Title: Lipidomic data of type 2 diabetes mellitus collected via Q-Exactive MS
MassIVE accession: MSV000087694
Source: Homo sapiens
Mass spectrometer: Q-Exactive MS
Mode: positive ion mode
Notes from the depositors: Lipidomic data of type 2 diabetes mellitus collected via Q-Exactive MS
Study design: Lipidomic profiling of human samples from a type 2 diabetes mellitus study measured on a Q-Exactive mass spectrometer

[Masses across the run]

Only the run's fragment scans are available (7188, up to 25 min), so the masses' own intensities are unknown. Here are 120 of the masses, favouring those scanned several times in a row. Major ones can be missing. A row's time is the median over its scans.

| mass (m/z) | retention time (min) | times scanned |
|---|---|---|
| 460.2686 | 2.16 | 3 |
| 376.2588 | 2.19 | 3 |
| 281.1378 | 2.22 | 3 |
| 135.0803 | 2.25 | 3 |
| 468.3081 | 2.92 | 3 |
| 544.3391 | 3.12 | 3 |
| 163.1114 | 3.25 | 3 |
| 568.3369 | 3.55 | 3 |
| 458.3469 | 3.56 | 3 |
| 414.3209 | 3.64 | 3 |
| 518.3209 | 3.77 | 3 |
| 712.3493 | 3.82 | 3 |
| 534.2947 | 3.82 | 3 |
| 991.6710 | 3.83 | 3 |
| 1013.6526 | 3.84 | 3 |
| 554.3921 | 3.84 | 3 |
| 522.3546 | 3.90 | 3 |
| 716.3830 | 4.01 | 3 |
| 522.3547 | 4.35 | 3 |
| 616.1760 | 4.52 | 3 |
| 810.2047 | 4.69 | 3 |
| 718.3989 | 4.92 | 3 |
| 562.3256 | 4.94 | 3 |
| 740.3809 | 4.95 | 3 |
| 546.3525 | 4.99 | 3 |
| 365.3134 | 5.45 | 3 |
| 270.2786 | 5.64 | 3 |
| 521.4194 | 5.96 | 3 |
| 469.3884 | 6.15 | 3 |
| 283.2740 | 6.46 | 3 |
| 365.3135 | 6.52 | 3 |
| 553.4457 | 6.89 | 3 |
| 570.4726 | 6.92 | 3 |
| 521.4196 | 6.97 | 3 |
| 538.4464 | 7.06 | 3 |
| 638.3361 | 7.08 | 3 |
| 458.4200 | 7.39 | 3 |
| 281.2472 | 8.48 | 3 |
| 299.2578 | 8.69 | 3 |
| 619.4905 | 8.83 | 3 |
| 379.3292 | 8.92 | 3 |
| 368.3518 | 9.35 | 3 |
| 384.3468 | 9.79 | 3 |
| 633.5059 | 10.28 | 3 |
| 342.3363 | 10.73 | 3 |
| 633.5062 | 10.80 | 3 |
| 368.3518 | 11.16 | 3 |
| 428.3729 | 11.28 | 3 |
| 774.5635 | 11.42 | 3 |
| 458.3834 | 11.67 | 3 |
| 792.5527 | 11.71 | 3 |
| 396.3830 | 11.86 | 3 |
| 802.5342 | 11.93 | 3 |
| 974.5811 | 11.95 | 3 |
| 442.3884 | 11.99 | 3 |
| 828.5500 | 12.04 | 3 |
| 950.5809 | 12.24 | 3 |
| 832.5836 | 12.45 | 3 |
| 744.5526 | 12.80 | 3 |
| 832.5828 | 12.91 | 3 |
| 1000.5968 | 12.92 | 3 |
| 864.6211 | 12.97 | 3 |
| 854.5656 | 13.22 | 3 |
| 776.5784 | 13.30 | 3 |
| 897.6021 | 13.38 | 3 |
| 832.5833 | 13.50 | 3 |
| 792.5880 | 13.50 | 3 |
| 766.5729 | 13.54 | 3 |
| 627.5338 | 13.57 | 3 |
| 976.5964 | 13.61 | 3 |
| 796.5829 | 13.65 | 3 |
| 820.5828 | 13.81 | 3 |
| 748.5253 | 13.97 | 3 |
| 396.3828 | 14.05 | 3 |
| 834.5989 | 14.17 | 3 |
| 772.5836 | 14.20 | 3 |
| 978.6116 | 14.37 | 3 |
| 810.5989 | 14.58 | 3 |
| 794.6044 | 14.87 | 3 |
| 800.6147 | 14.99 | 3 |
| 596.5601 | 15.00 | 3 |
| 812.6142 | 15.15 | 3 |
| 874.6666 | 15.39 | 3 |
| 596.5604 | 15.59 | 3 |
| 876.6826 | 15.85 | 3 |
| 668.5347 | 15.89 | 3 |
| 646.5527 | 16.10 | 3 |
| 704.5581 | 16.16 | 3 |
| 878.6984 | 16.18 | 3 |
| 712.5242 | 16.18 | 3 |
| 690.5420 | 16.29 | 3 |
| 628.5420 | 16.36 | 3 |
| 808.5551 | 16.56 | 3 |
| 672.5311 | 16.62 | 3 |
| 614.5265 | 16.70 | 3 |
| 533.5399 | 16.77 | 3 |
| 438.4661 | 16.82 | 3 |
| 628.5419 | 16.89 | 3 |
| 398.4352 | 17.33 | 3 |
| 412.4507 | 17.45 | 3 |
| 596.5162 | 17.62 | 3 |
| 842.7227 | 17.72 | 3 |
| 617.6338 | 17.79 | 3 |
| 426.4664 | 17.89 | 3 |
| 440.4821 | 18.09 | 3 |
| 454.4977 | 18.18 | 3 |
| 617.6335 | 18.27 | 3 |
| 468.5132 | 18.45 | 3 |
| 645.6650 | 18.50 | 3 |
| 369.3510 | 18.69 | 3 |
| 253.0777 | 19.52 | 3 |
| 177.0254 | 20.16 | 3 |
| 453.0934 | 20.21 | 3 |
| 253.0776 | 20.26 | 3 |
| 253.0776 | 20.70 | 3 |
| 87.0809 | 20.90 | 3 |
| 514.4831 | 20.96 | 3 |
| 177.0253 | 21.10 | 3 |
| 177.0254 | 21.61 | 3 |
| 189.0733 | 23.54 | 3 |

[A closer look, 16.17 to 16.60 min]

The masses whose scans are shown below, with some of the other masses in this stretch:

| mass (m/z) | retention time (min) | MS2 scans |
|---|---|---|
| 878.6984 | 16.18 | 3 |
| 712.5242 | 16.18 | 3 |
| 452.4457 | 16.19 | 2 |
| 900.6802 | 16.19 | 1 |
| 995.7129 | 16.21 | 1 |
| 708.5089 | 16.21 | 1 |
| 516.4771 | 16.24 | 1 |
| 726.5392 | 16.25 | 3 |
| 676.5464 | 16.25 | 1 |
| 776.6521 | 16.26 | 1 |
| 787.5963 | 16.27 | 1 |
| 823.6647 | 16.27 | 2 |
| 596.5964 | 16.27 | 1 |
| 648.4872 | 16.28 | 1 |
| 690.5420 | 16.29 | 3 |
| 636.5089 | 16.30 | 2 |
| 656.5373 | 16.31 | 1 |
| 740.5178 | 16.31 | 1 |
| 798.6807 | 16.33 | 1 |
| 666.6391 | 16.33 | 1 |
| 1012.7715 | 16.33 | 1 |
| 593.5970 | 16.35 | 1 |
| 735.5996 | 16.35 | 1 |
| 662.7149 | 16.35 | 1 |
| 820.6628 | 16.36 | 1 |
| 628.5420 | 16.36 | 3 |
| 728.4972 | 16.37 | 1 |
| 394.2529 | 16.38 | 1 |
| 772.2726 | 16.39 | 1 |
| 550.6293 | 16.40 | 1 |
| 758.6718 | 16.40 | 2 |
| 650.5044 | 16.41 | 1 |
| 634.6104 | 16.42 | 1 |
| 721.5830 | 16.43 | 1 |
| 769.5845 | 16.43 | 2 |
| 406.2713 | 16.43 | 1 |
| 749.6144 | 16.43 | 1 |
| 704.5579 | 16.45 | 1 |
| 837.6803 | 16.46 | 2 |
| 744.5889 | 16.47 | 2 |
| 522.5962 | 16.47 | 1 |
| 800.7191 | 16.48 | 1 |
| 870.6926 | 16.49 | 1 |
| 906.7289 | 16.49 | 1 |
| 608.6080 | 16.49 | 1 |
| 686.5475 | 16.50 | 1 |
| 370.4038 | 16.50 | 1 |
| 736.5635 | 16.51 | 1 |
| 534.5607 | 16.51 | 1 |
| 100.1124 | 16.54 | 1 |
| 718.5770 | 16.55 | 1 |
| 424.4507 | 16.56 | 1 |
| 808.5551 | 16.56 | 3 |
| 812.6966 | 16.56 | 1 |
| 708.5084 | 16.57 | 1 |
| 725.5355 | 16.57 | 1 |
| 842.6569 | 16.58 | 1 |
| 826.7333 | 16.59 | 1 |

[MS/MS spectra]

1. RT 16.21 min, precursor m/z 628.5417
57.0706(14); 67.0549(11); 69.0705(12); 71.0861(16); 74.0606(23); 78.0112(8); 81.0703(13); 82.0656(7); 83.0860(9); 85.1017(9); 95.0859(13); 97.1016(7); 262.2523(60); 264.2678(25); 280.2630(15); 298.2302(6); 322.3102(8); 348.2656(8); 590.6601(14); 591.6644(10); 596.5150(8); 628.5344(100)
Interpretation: Low-mass fragments fit 97.1016 C7H13+, 95.0859 C7H11+, 85.1017 C6H13+, 83.0860 C6H11+, 82.0656 C5H8N+, 81.0703 C6H9+, 74.0606 C3H8NO+, 71.0861 C5H11+, 69.0705 C5H9+, 67.0549 C5H7+.

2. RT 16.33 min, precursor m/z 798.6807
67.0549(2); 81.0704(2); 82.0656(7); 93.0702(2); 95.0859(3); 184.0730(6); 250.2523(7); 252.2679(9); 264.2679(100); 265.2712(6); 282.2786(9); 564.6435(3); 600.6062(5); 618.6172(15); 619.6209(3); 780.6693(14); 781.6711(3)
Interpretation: [M+H]+ of HexCer 18:1;O2/23:0, C47H91NO8 (rule-based lipid annotation).
Peak assignments:
82.0656: C5H8N+

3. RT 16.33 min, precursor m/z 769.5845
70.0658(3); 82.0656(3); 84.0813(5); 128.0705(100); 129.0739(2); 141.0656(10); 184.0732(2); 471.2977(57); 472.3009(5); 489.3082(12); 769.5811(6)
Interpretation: Best ion formula, uncertain: C43H82N2O7P+. This ion alone may not settle the call. Confidence 0.75.
Peak assignments:
84.0813: C5H10N+
128.0705: C6H10NO2+
141.0656: C6H9N2O2+
471.2977: C24H44N2O5P+
489.3082: C24H46N2O6P+
769.5811: precursor

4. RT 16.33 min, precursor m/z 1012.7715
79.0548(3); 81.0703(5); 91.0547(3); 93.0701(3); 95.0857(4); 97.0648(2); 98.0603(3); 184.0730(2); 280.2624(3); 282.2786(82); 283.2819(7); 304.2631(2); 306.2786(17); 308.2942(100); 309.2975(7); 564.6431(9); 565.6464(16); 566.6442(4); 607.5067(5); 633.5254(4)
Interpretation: Best ion formula, uncertain: C61H107NO8P+. This ion alone may not settle the call.

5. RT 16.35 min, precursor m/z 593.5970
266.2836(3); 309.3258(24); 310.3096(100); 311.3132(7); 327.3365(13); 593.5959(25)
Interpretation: Composition C38H77N2O2+; not identified further.

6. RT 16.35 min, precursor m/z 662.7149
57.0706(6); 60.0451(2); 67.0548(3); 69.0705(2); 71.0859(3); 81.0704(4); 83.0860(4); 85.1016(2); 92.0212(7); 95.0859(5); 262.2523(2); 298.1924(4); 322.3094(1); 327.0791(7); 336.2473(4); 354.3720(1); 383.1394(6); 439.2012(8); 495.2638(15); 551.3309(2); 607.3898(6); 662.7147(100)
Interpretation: Low-mass fragments fit 95.0859 C7H11+, 85.1016 C6H13+, 83.0860 C6H11+, 81.0704 C6H9+, 71.0859 C5H11+, 67.0548 C5H7+.

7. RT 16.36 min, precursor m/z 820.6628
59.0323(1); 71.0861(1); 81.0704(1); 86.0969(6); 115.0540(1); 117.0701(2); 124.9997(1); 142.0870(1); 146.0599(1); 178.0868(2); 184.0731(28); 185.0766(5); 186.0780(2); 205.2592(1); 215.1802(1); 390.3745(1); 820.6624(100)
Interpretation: Comes out with scan 2, and together they fit one molecule, C47H91NO8, as [M+H]+ there and [M+Na]+ here. Without that clue: Low-mass fragments fit 146.0599 C9H8NO+, 117.0701 C9H9+, 86.0969 C5H12N+.

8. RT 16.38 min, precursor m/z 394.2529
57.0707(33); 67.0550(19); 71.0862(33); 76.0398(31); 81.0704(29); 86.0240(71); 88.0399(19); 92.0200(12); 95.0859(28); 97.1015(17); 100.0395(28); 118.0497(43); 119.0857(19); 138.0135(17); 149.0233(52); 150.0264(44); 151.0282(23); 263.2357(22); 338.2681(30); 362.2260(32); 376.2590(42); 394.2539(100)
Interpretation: Low-mass fragments fit 149.0233 C8H5O3+, 119.0857 C9H11+, 118.0497 C4H8NO3+, 100.0395 C4H6NO2+, 97.1015 C7H13+, 95.0859 C7H11+, 88.0399 C3H6NO2+, 86.0240 C3H4NO2+, 81.0704 C6H9+, 76.0398 C2H6NO2+.

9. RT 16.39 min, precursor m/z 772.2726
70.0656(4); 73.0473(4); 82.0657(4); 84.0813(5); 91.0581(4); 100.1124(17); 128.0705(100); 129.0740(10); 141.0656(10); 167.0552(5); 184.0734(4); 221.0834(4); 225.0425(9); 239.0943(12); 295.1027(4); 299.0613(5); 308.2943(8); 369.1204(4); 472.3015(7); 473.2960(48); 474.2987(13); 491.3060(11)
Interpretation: Likely siloxane background ion. A better scan would help confirm this. Confidence 0.93.

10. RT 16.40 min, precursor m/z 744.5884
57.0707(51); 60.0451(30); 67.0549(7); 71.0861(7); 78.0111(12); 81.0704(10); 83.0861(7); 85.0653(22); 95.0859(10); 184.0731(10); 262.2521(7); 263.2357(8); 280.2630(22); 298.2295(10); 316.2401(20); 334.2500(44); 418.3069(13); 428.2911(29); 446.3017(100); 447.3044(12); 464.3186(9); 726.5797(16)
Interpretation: Best ion formula, uncertain: C47H79NNaO4+. This ion alone may not settle the call. Confidence 0.58.
Peak assignments:
57.0707: C4H9+
60.0451: C2H6NO+
67.0549: C5H7+
71.0861: C5H11+
81.0704: C6H9+
83.0861: C6H11+
85.0653: C5H9O+
95.0859: C7H11+
263.2357: C16H32NaO+
298.2295: C21H30O+•
316.2401: C21H32O2+•
334.2500: C21H34O3+•
428.2911: C25H41NaO4+•
726.5797: C47H77NNaO3+ loss of H2O

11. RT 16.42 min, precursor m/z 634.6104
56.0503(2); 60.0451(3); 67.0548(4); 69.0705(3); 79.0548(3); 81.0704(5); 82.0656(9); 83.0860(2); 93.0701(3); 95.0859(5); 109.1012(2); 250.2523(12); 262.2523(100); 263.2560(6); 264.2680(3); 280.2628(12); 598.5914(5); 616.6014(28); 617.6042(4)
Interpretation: Composition C41H80NO3+; not identified further.

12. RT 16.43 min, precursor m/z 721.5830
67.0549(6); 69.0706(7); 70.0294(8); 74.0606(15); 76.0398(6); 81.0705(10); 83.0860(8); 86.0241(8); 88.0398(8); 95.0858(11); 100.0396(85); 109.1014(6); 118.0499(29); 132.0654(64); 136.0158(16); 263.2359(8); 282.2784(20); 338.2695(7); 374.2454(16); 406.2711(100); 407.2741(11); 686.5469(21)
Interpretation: Losses from the precursor: H2O + NH3 to 686.5469. Low-mass fragments fit 132.0654 C5H10NO3+, 118.0499 C4H8NO3+, 109.1014 C8H13+, 100.0396 C4H6NO2+, 95.0858 C7H11+, 88.0398 C3H6NO2+, 86.0241 C3H4NO2+, 83.0860 C6H11+, 81.0705 C6H9+, 76.0398 C2H6NO2+, 74.0606 C3H8NO+.

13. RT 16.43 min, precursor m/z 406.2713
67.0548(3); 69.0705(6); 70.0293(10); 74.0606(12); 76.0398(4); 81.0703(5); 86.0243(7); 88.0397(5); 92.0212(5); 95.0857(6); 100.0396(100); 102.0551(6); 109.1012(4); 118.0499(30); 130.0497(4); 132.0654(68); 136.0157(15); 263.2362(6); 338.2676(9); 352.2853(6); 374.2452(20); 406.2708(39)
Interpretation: Ranked ion formulas (unconfirmed): C20H41NO5P+, score 0.26. Low-mass fragments fit 132.0654 C5H10NO3+, 118.0499 C4H8NO3+, 102.0551 C4H8NO2+, 100.0396 C4H6NO2+, 95.0857 C7H11+, 86.0243 C3H4NO2+, 81.0703 C6H9+, 74.0606 C3H8NO+, 70.0293 C3H4NO+, 69.0705 C5H9+.

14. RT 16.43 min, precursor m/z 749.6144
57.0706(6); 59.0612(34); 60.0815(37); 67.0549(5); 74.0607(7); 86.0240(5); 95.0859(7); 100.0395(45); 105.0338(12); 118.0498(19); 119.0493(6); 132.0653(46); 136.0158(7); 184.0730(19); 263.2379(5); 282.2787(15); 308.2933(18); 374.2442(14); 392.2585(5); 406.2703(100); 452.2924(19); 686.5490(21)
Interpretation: Best ion formula, uncertain: C41H86N2O7P+. This ion alone may not settle the call. Confidence 0.57.
Peak assignments:
57.0706: C4H9+
59.0612: C2H7N2+
60.0815: C3H10N+
67.0549: C5H7+
74.0607: C3H8NO+
86.0240: C3H4NO2+
95.0859: C7H11+
100.0395: C4H6NO2+
105.0338: C7H5O+
118.0498: C4H8NO3+
119.0493: C8H7O+
132.0653: C5H10NO3+
136.0158: C3H7NO3P+
184.0730: C5H15NO4P+
263.2379: C18H31O+
686.5490: C39H77NO6P+

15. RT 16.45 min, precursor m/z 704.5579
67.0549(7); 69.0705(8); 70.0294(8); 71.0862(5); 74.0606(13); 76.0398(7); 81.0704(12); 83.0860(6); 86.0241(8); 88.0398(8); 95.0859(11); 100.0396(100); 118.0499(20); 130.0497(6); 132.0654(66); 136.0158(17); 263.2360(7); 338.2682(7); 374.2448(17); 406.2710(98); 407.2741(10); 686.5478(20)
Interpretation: Ranked ion formulas (unconfirmed): C41H74N3O6+, score 0.17. Low-mass fragments fit 132.0654 C5H10NO3+, 130.0497 C5H8NO3+, 118.0499 C4H8NO3+, 100.0396 C4H6NO2+, 95.0859 C7H11+, 88.0398 C3H6NO2+, 86.0241 C3H4NO2+, 83.0860 C6H11+, 81.0704 C6H9+, 76.0398 C2H6NO2+, 74.0606 C3H8NO+, 71.0862 C5H11+, 70.0294 C3H4NO+, 69.0705 C5H9+.

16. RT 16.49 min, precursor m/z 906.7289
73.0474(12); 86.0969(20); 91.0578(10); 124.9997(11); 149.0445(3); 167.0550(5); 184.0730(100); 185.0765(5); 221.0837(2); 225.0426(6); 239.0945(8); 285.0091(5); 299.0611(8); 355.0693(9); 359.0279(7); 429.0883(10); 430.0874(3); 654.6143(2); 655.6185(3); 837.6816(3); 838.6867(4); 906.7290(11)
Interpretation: Ion C54H101NO7P+, likely [M+H]+ of C54H100NO7P; structure open. Confidence 0.78.
Peak assignments:
86.0969: C5H12N+
124.9997: C2H6O4P+
184.0730: C5H15NO4P+
906.7290: precursor

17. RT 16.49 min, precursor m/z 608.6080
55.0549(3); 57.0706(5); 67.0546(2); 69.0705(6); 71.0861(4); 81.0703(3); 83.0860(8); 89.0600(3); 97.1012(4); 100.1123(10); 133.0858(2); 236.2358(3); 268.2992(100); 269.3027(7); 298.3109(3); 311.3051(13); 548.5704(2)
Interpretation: Low-mass fragments fit 100.1123 C6H14N+, 83.0860 C6H11+.

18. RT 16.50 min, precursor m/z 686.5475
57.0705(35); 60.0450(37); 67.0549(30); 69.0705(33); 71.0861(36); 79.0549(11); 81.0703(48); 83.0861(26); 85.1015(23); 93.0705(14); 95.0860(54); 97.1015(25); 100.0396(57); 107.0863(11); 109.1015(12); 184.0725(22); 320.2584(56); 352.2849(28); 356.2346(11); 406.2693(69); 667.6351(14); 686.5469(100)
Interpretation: Low-mass fragments fit 109.1015 C8H13+, 100.0396 C4H6NO2+, 97.1015 C7H13+, 95.0860 C7H11+, 93.0705 C7H9+, 85.1015 C6H13+, 83.0861 C6H11+, 81.0703 C6H9+, 71.0861 C5H11+, 69.0705 C5H9+, 60.0450 C2H6NO+, 57.0705 C4H9+.

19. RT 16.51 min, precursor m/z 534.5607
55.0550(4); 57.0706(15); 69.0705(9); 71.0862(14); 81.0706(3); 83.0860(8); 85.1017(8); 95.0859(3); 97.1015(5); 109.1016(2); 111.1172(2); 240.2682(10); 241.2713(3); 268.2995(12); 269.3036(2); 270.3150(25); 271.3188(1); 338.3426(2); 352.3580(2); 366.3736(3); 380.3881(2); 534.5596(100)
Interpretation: Ion C36H72NO+, likely [M+H]+ of C36H71NO; structure open. Confidence 0.95.
Possible structures for C36H71NO [M+H]+ (probability):
N-octadecyloctadec-9-enamide, CCCCCCCCC=CCCCCCCCC(=O)NCCCCCCCCCCCCCCCCCC: 48%
not listed: 52%
Peak assignments:
55.0550: C4H7+
57.0706: C4H9+
69.0705: C5H9+
71.0862: C5H11+
81.0706: C6H9+
83.0860: C6H11+
85.1017: C6H13+
95.0859: C7H11+
97.1015: C7H13+
109.1016: C8H13+
111.1172: C8H15+
240.2682: C16H34N+
268.2995: C18H38N+
338.3426: C22H44NO+ loss of C14H28
352.3580: C23H46NO+ loss of C13H26
366.3736: C24H48NO+ loss of C12H24
534.5596: precursor

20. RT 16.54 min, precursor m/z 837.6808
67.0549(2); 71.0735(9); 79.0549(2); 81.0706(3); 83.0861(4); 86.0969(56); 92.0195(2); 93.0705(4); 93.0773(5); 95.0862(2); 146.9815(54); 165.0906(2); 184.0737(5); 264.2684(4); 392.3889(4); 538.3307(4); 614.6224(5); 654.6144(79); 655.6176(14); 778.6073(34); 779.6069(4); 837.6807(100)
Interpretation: Composition C47H95N2NaO6P+; not identified further.

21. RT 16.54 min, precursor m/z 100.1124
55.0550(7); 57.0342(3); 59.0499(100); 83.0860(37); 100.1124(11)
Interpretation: Composition C6H14N+; not identified further. Some main peaks are unassigned, so the spectrum may be mixed.

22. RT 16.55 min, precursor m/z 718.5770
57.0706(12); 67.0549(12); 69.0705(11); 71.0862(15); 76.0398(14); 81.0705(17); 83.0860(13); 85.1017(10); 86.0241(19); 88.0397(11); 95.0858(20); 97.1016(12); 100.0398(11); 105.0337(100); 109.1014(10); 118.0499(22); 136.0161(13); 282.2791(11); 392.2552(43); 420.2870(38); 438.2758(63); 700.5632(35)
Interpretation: Low-mass fragments fit 118.0499 C4H8NO3+, 109.1014 C8H13+, 100.0398 C4H6NO2+, 97.1016 C7H13+, 95.0858 C7H11+, 88.0397 C3H6NO2+, 86.0241 C3H4NO2+, 85.1017 C6H13+, 83.0860 C6H11+, 81.0705 C6H9+, 76.0398 C2H6NO2+, 71.0862 C5H11+, 69.0705 C5H9+.

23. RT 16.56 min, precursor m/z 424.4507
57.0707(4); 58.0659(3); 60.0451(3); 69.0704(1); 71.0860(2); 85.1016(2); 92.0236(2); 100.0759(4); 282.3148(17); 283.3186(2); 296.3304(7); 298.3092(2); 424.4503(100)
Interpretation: Composition C28H58NO+; not identified further.

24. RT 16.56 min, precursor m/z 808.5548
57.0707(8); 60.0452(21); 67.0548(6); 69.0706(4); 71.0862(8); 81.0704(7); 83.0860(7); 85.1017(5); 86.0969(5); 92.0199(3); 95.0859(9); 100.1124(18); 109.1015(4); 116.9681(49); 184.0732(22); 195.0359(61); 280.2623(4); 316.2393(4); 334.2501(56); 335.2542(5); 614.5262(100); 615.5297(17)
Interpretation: Low-mass fragments fit 100.1124 C6H14N+, 95.0859 C7H11+, 86.0969 C5H12N+, 83.0860 C6H11+, 81.0704 C6H9+, 71.0862 C5H11+, 67.0548 C5H7+.

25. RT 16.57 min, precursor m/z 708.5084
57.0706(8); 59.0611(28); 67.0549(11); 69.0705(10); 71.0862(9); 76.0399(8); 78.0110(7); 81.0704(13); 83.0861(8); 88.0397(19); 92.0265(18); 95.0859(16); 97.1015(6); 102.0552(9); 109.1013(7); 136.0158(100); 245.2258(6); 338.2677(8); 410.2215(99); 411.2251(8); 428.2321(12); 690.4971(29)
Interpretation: Low-mass fragments fit 109.1013 C8H13+, 102.0552 C4H8NO2+, 97.1015 C7H13+, 95.0859 C7H11+, 88.0397 C3H6NO2+, 83.0861 C6H11+, 81.0704 C6H9+, 76.0399 C2H6NO2+, 71.0862 C5H11+, 69.0705 C5H9+, 67.0549 C5H7+.

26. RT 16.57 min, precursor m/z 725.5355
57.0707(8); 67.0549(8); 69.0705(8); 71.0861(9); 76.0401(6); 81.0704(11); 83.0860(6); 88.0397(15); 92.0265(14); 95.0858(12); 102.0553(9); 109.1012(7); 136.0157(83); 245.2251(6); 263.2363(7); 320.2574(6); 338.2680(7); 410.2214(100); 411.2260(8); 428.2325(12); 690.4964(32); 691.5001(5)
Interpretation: Low-mass fragments fit 109.1012 C8H13+, 102.0553 C4H8NO2+, 95.0858 C7H11+, 88.0397 C3H6NO2+, 83.0860 C6H11+, 81.0704 C6H9+, 71.0861 C5H11+, 69.0705 C5H9+.

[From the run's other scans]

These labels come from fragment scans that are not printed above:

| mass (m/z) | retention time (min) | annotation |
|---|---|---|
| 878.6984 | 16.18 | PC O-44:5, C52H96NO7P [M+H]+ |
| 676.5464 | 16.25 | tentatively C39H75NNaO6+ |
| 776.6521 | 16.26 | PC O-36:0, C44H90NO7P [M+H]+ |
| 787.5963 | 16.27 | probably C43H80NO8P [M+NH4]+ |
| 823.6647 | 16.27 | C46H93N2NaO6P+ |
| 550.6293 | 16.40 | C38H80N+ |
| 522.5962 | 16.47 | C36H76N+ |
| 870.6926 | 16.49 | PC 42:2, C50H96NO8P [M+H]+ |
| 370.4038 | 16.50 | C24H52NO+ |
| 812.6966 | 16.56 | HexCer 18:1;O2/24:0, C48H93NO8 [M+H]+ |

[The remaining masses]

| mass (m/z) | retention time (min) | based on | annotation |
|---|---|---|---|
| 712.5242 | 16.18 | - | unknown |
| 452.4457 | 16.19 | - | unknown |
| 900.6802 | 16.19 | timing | probably [M+Na]+ of the molecule that gives 878.6984 (PC O-44:5) |
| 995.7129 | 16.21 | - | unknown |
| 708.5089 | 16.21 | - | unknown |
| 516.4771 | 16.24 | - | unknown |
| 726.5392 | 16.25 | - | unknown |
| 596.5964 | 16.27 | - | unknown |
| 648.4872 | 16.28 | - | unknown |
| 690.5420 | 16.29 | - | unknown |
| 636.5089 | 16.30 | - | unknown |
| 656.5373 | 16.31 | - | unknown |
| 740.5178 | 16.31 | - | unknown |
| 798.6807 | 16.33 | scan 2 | HexCer 18:1;O2/23:0, C47H91NO8 [M+H]+ |
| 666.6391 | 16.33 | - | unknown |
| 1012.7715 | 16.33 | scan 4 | tentatively C61H107NO8P+ |
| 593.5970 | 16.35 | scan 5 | probably C38H77N2O2+ |
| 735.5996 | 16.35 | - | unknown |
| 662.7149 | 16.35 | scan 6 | unknown |
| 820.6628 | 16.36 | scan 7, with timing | probably [M+Na]+ of the molecule that gives 798.6807 (HexCer 18:1;O2/23:0) |
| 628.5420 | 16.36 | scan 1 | unknown |
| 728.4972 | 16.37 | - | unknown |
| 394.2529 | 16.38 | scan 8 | unknown |
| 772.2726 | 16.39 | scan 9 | probably a siloxane background ion |
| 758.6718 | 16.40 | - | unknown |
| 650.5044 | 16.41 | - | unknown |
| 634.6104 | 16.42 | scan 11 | probably C41H80NO3+ |
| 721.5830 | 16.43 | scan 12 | unknown |
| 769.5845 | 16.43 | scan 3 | tentatively C43H82N2O7P+ |
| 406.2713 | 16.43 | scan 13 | unknown |
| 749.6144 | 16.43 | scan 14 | tentatively C41H86N2O7P+ |
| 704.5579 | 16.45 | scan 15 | unknown |
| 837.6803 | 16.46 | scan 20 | probably C47H95N2NaO6P+ |
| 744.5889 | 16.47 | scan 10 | tentatively C47H79NNaO4+ |
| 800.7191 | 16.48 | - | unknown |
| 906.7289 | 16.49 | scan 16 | probably C54H100NO7P [M+H]+ |
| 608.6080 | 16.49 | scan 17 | unknown |
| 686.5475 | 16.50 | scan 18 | unknown |
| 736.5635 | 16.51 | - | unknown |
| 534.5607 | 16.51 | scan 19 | probably C36H71NO [M+H]+ |
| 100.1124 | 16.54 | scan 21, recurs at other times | probably C6H14N+ (the spectrum may be mixed) (perhaps background, or a peak's tail) |
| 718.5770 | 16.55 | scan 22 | unknown |
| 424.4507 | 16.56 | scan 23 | probably C28H58NO+ |
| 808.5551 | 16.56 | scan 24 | unknown |
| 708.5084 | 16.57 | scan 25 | unknown |
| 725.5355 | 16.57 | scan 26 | unknown |
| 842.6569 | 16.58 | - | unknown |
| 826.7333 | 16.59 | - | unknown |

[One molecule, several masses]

- At 16.18 min, 2 masses probably come from one molecule, PC O-44:5 (C52H96NO7P): 878.6984 [M+H]+ and 900.6802 [M+Na]+.
- At 16.33 min, 2 masses probably come from one molecule, HexCer 18:1;O2/23:0 (C47H91NO8): 798.6807 [M+H]+ and 820.6628 [M+Na]+.